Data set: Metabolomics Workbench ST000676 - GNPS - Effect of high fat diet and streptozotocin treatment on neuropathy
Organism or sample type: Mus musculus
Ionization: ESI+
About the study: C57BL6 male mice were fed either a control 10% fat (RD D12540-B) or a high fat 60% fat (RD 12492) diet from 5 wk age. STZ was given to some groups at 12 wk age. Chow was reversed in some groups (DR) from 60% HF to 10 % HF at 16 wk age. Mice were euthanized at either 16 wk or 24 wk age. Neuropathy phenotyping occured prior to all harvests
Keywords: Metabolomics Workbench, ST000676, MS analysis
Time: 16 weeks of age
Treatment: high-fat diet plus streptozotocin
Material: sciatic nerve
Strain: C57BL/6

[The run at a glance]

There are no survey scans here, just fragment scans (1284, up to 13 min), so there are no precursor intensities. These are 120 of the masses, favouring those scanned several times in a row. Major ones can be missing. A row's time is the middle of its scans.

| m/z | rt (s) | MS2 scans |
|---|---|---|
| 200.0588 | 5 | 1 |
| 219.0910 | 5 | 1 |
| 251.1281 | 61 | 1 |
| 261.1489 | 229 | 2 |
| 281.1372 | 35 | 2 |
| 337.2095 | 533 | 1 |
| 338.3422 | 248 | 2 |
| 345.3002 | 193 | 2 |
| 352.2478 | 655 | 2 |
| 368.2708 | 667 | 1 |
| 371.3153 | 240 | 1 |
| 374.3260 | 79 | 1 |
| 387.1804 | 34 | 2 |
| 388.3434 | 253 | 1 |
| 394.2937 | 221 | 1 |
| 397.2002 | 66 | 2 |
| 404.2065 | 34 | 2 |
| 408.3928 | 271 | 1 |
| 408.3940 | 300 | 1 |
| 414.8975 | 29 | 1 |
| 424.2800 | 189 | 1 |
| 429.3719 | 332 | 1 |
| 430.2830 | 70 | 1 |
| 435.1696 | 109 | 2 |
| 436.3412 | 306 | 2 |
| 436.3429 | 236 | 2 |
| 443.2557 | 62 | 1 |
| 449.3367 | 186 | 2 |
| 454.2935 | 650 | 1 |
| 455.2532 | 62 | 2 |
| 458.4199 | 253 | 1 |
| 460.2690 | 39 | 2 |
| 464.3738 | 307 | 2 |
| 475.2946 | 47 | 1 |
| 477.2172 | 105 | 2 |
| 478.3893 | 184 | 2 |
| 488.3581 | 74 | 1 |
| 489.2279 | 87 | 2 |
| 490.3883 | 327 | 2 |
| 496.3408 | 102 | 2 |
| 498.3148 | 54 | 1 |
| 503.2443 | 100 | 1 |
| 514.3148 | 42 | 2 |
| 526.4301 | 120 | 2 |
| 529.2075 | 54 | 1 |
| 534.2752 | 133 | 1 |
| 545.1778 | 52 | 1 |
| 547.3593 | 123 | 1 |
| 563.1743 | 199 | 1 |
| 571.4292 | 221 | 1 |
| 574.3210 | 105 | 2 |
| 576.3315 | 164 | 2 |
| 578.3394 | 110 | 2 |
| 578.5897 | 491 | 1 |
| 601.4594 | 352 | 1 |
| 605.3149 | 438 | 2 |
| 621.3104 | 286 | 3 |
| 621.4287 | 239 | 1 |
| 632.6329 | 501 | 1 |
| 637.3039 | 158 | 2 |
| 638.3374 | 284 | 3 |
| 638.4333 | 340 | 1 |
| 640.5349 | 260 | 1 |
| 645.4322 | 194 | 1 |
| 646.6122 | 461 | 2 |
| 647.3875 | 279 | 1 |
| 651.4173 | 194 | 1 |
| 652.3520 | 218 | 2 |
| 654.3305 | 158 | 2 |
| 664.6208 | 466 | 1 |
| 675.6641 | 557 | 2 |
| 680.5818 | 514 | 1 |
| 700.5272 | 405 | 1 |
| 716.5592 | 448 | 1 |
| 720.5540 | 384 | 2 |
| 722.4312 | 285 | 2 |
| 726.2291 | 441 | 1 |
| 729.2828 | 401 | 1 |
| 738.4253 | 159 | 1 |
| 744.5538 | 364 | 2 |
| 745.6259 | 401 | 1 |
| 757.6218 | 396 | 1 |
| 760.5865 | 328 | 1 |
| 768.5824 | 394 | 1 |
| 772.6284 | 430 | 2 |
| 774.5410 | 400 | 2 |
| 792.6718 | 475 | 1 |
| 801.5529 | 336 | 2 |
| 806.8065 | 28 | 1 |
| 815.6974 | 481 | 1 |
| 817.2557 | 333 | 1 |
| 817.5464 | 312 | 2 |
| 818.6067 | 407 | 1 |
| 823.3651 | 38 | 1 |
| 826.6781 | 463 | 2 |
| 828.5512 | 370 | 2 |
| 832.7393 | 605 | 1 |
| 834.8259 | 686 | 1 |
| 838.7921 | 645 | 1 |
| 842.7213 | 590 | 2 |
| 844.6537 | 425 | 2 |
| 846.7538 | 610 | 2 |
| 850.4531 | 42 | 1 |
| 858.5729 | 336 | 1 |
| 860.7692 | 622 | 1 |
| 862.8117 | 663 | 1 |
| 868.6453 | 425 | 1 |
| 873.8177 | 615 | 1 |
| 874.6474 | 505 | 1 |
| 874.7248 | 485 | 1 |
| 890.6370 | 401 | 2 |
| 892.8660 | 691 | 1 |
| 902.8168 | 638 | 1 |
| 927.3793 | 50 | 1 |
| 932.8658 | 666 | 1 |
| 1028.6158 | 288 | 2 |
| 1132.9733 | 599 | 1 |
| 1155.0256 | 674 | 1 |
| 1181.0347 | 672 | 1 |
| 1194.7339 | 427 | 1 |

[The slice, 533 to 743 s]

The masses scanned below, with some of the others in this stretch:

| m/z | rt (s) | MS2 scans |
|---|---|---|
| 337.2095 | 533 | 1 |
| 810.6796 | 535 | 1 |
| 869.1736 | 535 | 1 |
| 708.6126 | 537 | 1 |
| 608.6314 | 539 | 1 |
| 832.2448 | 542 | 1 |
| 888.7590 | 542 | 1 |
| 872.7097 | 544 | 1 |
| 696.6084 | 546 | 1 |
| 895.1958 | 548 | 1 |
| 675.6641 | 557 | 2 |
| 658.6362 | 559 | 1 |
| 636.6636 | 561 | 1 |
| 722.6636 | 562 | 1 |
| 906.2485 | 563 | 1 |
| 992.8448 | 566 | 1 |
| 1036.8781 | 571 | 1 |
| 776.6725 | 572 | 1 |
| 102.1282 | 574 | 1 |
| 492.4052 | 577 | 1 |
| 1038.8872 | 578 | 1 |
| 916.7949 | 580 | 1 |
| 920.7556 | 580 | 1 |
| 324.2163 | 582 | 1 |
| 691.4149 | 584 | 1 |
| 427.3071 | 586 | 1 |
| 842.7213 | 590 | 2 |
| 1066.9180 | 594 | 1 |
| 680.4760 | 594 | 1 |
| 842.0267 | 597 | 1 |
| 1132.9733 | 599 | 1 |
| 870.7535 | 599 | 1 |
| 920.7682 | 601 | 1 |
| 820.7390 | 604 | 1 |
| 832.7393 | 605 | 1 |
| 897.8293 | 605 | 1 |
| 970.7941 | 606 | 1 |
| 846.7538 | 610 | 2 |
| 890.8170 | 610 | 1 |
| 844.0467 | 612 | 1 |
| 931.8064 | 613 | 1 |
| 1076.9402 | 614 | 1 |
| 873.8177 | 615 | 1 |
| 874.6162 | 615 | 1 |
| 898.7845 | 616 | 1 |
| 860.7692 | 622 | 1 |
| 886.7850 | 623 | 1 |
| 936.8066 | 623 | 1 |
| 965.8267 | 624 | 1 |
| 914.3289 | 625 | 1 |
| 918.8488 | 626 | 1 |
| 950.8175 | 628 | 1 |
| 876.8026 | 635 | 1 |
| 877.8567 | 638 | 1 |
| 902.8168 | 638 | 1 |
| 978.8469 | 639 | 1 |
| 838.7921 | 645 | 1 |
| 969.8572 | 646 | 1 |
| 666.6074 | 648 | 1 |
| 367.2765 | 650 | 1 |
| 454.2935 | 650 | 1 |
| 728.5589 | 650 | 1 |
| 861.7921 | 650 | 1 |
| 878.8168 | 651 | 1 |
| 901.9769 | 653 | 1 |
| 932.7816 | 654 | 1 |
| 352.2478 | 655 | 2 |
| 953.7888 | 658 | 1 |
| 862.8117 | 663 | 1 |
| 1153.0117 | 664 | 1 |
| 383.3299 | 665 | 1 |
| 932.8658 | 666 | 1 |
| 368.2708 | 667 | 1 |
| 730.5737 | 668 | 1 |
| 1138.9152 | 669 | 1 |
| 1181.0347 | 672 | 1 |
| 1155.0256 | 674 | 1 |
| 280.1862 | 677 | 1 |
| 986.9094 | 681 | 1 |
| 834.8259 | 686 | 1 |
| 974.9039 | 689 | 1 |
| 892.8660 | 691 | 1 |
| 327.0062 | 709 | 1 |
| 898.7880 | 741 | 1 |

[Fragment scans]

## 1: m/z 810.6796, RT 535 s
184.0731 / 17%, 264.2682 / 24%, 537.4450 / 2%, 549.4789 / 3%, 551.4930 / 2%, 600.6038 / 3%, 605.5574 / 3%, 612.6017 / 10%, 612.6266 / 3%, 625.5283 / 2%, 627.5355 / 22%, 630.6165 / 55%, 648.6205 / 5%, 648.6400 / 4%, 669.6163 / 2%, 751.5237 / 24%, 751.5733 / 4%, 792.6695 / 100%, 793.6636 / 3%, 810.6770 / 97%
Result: Likely formula C48H91NO8 ([M+H]+, ion C48H92NO8+). Class: Sphingolipids.

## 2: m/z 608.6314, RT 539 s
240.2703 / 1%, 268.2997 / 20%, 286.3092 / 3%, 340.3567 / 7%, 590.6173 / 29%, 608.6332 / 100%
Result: Assigned ions: 340.3567 C22H46NO+, 286.3092 C18H40NO+, 268.2997 C18H38N+. Likely formula C40H81NO2 ([M+H]+, ion C40H82NO2+).

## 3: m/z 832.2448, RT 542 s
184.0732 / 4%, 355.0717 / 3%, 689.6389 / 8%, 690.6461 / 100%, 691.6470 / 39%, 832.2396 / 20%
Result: Reads as siloxane background ion. A better scan would help confirm this.

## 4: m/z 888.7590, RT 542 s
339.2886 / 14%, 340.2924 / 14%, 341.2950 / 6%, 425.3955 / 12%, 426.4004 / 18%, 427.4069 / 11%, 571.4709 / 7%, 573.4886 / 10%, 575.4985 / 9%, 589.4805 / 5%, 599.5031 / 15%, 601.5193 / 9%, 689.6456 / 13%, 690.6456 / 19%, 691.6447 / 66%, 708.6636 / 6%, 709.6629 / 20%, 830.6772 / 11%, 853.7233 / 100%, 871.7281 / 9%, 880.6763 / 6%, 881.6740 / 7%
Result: Composition C55H102NO7+; not identified further. Class: Glycerolipids.

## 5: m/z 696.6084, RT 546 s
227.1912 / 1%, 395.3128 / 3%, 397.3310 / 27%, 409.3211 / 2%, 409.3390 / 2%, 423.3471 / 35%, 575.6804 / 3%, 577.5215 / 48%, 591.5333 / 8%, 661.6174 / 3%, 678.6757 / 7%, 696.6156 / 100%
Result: Composition C42H82NO6+; not identified further. Class: Glycerolipids.

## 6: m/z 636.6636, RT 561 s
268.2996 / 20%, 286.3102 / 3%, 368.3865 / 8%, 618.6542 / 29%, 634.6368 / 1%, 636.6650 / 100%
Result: Tentatively N-[(2S,3R)-3-hydroxyoctadecan-2-yl]tetracosanamide, CCCCCCCCCCCCCCCCCCCCCCCC(=O)NC(C)C(O)CCCCCCCCCCCCCCC or a related isomer (C42H85NO2, [M+H]+).

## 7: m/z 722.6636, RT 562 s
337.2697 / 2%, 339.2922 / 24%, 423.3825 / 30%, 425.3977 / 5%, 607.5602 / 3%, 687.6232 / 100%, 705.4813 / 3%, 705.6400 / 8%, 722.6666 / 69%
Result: Fragment formulas: 687.6232 C45H83O4+, 423.3825 C27H51O3+. Composition C45H88NO5+; not identified further. Class: Glycerolipids.

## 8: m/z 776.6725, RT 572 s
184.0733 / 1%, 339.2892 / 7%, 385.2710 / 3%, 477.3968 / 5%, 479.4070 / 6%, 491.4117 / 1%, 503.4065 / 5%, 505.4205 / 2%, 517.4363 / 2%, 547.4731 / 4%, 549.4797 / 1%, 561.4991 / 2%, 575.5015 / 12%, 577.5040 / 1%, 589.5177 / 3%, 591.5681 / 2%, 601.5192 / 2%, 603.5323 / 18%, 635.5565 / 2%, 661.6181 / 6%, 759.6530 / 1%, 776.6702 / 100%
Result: Ion formula probably C48H90NO6+.

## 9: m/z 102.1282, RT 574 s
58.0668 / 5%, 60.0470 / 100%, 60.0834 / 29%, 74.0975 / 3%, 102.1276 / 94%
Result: Ion formula probably C6H16N+. Some main peaks are unassigned, so the spectrum may be mixed.

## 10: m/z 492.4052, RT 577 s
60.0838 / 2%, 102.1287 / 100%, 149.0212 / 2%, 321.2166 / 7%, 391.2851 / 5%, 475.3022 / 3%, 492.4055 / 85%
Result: Ion formula probably C30H54NO4+. A better scan would help confirm this.

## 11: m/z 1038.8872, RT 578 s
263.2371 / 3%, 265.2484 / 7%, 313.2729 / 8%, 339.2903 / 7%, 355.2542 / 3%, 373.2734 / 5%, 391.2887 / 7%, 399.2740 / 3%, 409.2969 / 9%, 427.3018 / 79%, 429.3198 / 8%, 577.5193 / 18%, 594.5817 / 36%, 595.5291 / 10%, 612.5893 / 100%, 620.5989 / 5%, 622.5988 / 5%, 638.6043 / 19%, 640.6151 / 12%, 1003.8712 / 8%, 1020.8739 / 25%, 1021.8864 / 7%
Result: Likely formula C62H119NO10 ([M+H]+, ion C62H120NO10+). Class: Sphingolipids. A better scan would help confirm this.

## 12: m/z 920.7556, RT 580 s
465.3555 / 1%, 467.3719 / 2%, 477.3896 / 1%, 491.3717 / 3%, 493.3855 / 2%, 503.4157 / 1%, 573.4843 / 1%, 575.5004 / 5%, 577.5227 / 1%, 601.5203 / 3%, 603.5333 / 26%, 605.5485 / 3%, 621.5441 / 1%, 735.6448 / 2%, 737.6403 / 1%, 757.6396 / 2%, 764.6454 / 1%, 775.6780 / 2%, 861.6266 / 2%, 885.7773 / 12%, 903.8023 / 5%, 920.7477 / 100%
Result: Ion formula probably C59H100NO6+.

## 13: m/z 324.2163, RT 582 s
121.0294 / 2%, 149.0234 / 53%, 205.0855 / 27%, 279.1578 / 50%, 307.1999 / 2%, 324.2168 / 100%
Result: Composition C18H30NO4+; not identified further. A better scan would help confirm this.

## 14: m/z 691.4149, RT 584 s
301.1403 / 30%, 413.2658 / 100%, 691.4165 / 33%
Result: Ion formula probably C40H60NaO8+. A better scan would help confirm this.

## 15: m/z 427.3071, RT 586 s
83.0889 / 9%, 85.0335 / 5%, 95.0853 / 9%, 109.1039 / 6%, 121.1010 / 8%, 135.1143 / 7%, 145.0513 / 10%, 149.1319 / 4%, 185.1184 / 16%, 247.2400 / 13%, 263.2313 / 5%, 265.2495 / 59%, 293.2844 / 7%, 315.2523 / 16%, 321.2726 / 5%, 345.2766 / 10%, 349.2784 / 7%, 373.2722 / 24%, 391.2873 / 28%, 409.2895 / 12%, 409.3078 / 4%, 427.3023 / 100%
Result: Ion formula probably C24H43O6+. A better scan would help confirm this.

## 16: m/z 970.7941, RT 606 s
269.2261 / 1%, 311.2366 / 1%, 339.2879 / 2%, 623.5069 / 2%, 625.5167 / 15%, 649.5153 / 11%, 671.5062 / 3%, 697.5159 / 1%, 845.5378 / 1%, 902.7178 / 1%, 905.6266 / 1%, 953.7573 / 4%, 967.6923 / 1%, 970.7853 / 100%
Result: Ion formula probably C63H104NO6+.

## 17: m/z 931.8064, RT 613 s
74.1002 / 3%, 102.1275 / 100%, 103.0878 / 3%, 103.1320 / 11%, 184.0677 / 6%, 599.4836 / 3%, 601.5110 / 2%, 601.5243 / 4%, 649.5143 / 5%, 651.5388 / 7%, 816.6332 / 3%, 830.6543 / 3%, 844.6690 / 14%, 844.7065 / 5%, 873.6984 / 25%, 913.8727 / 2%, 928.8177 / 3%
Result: Ion formula probably C57H107N2O7+. This ion alone may not settle the call.

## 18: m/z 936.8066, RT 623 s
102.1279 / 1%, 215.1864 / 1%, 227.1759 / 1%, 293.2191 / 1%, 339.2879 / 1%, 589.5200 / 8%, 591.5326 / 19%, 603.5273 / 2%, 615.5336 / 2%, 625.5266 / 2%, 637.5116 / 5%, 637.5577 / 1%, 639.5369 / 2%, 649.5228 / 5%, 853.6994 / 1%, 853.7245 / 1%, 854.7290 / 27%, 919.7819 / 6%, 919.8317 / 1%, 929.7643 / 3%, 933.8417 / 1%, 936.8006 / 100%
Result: Likely formula C60H102O6 ([M+NH4]+, ion C60H106NO6+). Class: Glycerolipids. A better scan would help confirm this.

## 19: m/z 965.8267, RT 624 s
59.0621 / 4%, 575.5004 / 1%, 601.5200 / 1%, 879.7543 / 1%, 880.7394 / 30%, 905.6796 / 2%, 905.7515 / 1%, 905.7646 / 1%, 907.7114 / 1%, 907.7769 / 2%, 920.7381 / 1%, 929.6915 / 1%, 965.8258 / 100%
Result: Composition C61H109N2O6+; not identified further. This ion alone may not settle the call.

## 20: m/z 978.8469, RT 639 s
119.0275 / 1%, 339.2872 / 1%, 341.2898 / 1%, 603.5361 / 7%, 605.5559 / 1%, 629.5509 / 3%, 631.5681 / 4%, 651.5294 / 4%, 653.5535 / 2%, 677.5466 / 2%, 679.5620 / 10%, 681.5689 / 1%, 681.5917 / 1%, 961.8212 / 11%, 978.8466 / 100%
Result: Composition C63H112NO6+; not identified further. Class: Glycerolipids.

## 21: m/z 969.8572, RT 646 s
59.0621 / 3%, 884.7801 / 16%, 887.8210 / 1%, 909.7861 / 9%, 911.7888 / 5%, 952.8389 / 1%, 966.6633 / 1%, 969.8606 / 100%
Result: Composition C61H113N2O6+; not identified further. This ion alone may not settle the call.

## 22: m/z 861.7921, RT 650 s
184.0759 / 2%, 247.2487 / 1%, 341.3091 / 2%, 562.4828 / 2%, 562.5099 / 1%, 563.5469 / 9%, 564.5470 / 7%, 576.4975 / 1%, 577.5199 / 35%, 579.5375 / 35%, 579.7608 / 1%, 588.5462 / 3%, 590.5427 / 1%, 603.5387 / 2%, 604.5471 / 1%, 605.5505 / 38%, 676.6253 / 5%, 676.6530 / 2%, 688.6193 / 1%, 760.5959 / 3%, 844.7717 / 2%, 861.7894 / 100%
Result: Assigned ions: 605.5505 C39H73O4+, 579.5375 C37H71O4+, 577.5199 C37H69O4+. Likely formula C55H104O6 ([M+H]+, ion C55H105O6+). Class: Glycerolipids.

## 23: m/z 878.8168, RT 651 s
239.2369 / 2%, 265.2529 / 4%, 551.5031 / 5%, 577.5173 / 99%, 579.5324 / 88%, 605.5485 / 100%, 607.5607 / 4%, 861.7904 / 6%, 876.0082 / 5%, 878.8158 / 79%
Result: Comes out with scan 22, and the two masses fit one molecule, C55H104O6, as [M+H]+ there and [M+NH4]+ here. Fragment formulas: 861.7904 C55H105O6+, 605.5485 C39H73O4+, 579.5324 C37H71O4+, 577.5173 C37H69O4+. Level 3: TG 52:1 | C55H104O6 | [M+NH4]+.

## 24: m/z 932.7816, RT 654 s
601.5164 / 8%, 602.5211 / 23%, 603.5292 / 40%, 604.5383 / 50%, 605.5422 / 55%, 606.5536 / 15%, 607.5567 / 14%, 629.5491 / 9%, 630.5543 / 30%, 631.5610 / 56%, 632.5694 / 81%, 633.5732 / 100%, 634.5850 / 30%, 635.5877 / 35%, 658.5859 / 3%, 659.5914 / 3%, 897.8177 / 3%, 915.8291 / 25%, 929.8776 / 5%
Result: Ion formula probably C55H107NNaO8+. This ion alone may not settle the call.

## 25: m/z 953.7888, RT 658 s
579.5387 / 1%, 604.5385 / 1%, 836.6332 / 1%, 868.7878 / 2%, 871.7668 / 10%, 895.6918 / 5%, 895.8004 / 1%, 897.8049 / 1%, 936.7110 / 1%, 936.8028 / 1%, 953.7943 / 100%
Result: Ion formula probably C59H110KO6+.

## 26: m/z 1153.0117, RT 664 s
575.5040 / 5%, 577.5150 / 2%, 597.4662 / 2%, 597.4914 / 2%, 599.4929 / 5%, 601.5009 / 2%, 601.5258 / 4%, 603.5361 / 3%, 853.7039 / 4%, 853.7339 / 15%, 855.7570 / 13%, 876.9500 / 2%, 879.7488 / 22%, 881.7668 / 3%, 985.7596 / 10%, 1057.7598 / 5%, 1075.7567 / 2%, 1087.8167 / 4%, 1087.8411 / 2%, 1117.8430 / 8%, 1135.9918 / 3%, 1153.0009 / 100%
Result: Composition C73H134NO8+; not identified further. A better scan would help confirm this.

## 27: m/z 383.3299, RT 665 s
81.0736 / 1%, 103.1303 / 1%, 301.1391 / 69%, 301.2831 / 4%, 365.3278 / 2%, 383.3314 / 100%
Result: Ion formula probably C27H43O+. The call may need more than this one scan.

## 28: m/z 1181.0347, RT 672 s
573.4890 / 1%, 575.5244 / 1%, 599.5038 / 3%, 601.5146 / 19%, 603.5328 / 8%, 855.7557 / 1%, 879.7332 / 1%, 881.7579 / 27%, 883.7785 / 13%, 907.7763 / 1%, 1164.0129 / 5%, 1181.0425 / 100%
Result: Ion formula probably C75H138NO8+. Class: Glycerolipids.

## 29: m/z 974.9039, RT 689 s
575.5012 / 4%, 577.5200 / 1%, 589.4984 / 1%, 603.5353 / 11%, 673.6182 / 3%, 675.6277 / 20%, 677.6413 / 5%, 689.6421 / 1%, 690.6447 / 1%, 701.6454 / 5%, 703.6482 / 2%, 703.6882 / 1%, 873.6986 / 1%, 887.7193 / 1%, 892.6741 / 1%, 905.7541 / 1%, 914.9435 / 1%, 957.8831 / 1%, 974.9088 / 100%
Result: Ion formula probably C62H120NO6+.

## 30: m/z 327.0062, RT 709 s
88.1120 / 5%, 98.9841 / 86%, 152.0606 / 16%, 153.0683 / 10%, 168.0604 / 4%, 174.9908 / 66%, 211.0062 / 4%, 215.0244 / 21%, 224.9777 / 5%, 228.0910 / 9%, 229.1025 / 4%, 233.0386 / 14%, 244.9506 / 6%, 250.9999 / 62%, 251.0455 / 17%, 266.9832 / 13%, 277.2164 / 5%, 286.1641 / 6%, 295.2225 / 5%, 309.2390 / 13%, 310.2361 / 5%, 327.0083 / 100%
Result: Likely formula C9H18Cl3O4P ([M+H]+, ion C9H19Cl3O4P+). Class: Organic phosphoric acids and derivatives.
Ranked candidates for C9H18Cl3O4P [M+H]+: Tris(1-chloro-2-propyl)phosphate, CC(CCl)OP(=O)(OC(C)CCl)OC(C)CCl 0.29; Tris(3-chloropropyl) phosphate, O=P(OCCCCl)(OCCCCl)OCCCCl 0.03; none of these 0.68

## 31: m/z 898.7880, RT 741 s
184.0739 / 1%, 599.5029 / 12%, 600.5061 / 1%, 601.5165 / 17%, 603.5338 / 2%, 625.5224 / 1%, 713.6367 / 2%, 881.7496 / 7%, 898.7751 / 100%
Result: Composition C57H104NO6+; not identified further. Class: Glycerolipids.

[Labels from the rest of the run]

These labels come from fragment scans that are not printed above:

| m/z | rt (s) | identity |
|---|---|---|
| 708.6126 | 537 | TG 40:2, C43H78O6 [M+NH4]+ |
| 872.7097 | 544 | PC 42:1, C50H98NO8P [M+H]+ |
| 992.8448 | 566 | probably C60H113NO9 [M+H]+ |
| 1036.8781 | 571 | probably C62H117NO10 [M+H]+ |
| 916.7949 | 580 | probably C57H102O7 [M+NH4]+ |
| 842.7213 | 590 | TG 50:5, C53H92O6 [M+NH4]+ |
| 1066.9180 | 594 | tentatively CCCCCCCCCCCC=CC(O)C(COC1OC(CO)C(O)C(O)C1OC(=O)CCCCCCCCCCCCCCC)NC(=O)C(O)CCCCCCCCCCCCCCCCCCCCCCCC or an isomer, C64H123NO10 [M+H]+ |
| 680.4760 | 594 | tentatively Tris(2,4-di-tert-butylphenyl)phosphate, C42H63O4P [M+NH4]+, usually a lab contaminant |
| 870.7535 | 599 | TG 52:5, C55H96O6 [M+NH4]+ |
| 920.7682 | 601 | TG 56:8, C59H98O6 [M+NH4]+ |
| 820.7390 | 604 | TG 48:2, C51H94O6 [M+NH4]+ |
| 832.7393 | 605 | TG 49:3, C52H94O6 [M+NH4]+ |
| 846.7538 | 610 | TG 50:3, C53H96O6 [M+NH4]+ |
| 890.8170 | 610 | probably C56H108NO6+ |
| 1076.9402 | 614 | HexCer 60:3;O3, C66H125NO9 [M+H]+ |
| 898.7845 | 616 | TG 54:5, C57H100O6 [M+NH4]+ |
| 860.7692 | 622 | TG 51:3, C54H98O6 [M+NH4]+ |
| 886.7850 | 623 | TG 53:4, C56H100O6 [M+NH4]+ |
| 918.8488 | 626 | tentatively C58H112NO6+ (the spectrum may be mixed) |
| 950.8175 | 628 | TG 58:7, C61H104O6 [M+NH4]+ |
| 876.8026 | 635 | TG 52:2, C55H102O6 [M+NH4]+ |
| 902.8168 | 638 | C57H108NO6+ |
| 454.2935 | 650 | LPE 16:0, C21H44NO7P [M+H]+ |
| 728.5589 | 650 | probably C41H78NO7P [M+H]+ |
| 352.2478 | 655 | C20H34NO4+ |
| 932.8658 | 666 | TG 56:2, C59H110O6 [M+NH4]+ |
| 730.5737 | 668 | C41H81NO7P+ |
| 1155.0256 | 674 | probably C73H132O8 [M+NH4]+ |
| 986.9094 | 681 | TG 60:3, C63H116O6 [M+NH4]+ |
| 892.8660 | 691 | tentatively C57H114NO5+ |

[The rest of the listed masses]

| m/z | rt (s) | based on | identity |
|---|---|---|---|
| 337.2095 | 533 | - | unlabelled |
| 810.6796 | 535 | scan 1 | probably C48H91NO8 [M+H]+ |
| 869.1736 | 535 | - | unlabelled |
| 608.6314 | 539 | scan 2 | probably C40H81NO2 [M+H]+ |
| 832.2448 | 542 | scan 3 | probably a siloxane background ion |
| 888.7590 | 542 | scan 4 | C55H102NO7+ |
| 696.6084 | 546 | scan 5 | C42H82NO6+ |
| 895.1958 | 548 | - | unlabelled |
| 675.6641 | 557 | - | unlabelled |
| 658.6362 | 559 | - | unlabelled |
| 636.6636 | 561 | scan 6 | tentatively N-[(2S,3R)-3-hydroxyoctadecan-2-yl]tetracosanamide or an isomer, C42H85NO2 [M+H]+ |
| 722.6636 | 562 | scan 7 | C45H88NO5+ |
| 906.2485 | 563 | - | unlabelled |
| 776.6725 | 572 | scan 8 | tentatively C48H90NO6+ |
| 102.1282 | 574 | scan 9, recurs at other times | tentatively C6H16N+ (the spectrum may be mixed) (perhaps background, or a peak's tail) |
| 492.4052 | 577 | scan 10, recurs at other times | tentatively C30H54NO4+ (perhaps background, or a peak's tail) |
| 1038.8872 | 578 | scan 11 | probably C62H119NO10 [M+H]+ |
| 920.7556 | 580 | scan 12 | perhaps an isotope peak of C59H100NO6+ |
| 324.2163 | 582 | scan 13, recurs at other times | probably C18H30NO4+ (perhaps background, or a peak's tail) |
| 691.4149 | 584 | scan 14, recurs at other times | tentatively C40H60NaO8+ (perhaps background, or a peak's tail) |
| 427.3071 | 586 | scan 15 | tentatively C24H43O6+ |
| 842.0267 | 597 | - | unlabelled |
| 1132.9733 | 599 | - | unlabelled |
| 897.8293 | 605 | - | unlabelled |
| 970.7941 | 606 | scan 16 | tentatively C63H104NO6+ |
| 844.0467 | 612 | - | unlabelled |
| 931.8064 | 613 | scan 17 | tentatively C57H107N2O7+ |
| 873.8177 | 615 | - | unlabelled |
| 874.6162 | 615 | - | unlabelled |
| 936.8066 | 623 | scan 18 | probably C60H102O6 [M+NH4]+ |
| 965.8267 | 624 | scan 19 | probably C61H109N2O6+ |
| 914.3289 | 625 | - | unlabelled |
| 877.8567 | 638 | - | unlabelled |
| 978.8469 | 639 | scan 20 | C63H112NO6+ |
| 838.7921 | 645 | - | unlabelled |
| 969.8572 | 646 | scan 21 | probably C61H113N2O6+ |
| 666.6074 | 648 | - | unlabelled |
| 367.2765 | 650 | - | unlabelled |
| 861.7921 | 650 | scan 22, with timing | probably [M+H]+ of the molecule that gives 878.8168 (TG 52:1) |
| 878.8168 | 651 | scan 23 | TG 52:1, C55H104O6 [M+NH4]+ |
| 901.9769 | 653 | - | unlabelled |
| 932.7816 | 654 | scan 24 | tentatively C55H107NNaO8+ |
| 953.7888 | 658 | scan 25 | tentatively C59H110KO6+ |
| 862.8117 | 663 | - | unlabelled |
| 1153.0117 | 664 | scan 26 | probably C73H134NO8+ |
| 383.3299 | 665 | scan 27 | tentatively C27H43O+ |
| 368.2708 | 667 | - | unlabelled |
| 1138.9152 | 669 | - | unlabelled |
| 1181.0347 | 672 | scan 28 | tentatively C75H138NO8+ |
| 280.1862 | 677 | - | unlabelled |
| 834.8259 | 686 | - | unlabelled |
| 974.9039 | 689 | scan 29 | tentatively C62H120NO6+ |
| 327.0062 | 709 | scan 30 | probably C9H18Cl3O4P [M+H]+ |
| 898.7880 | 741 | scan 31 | C57H104NO6+ |

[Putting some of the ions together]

- At 651 s, 2 masses probably come from one molecule, TG 52:1 (C55H104O6): 878.8168 [M+NH4]+ and 861.7921 [M+H]+.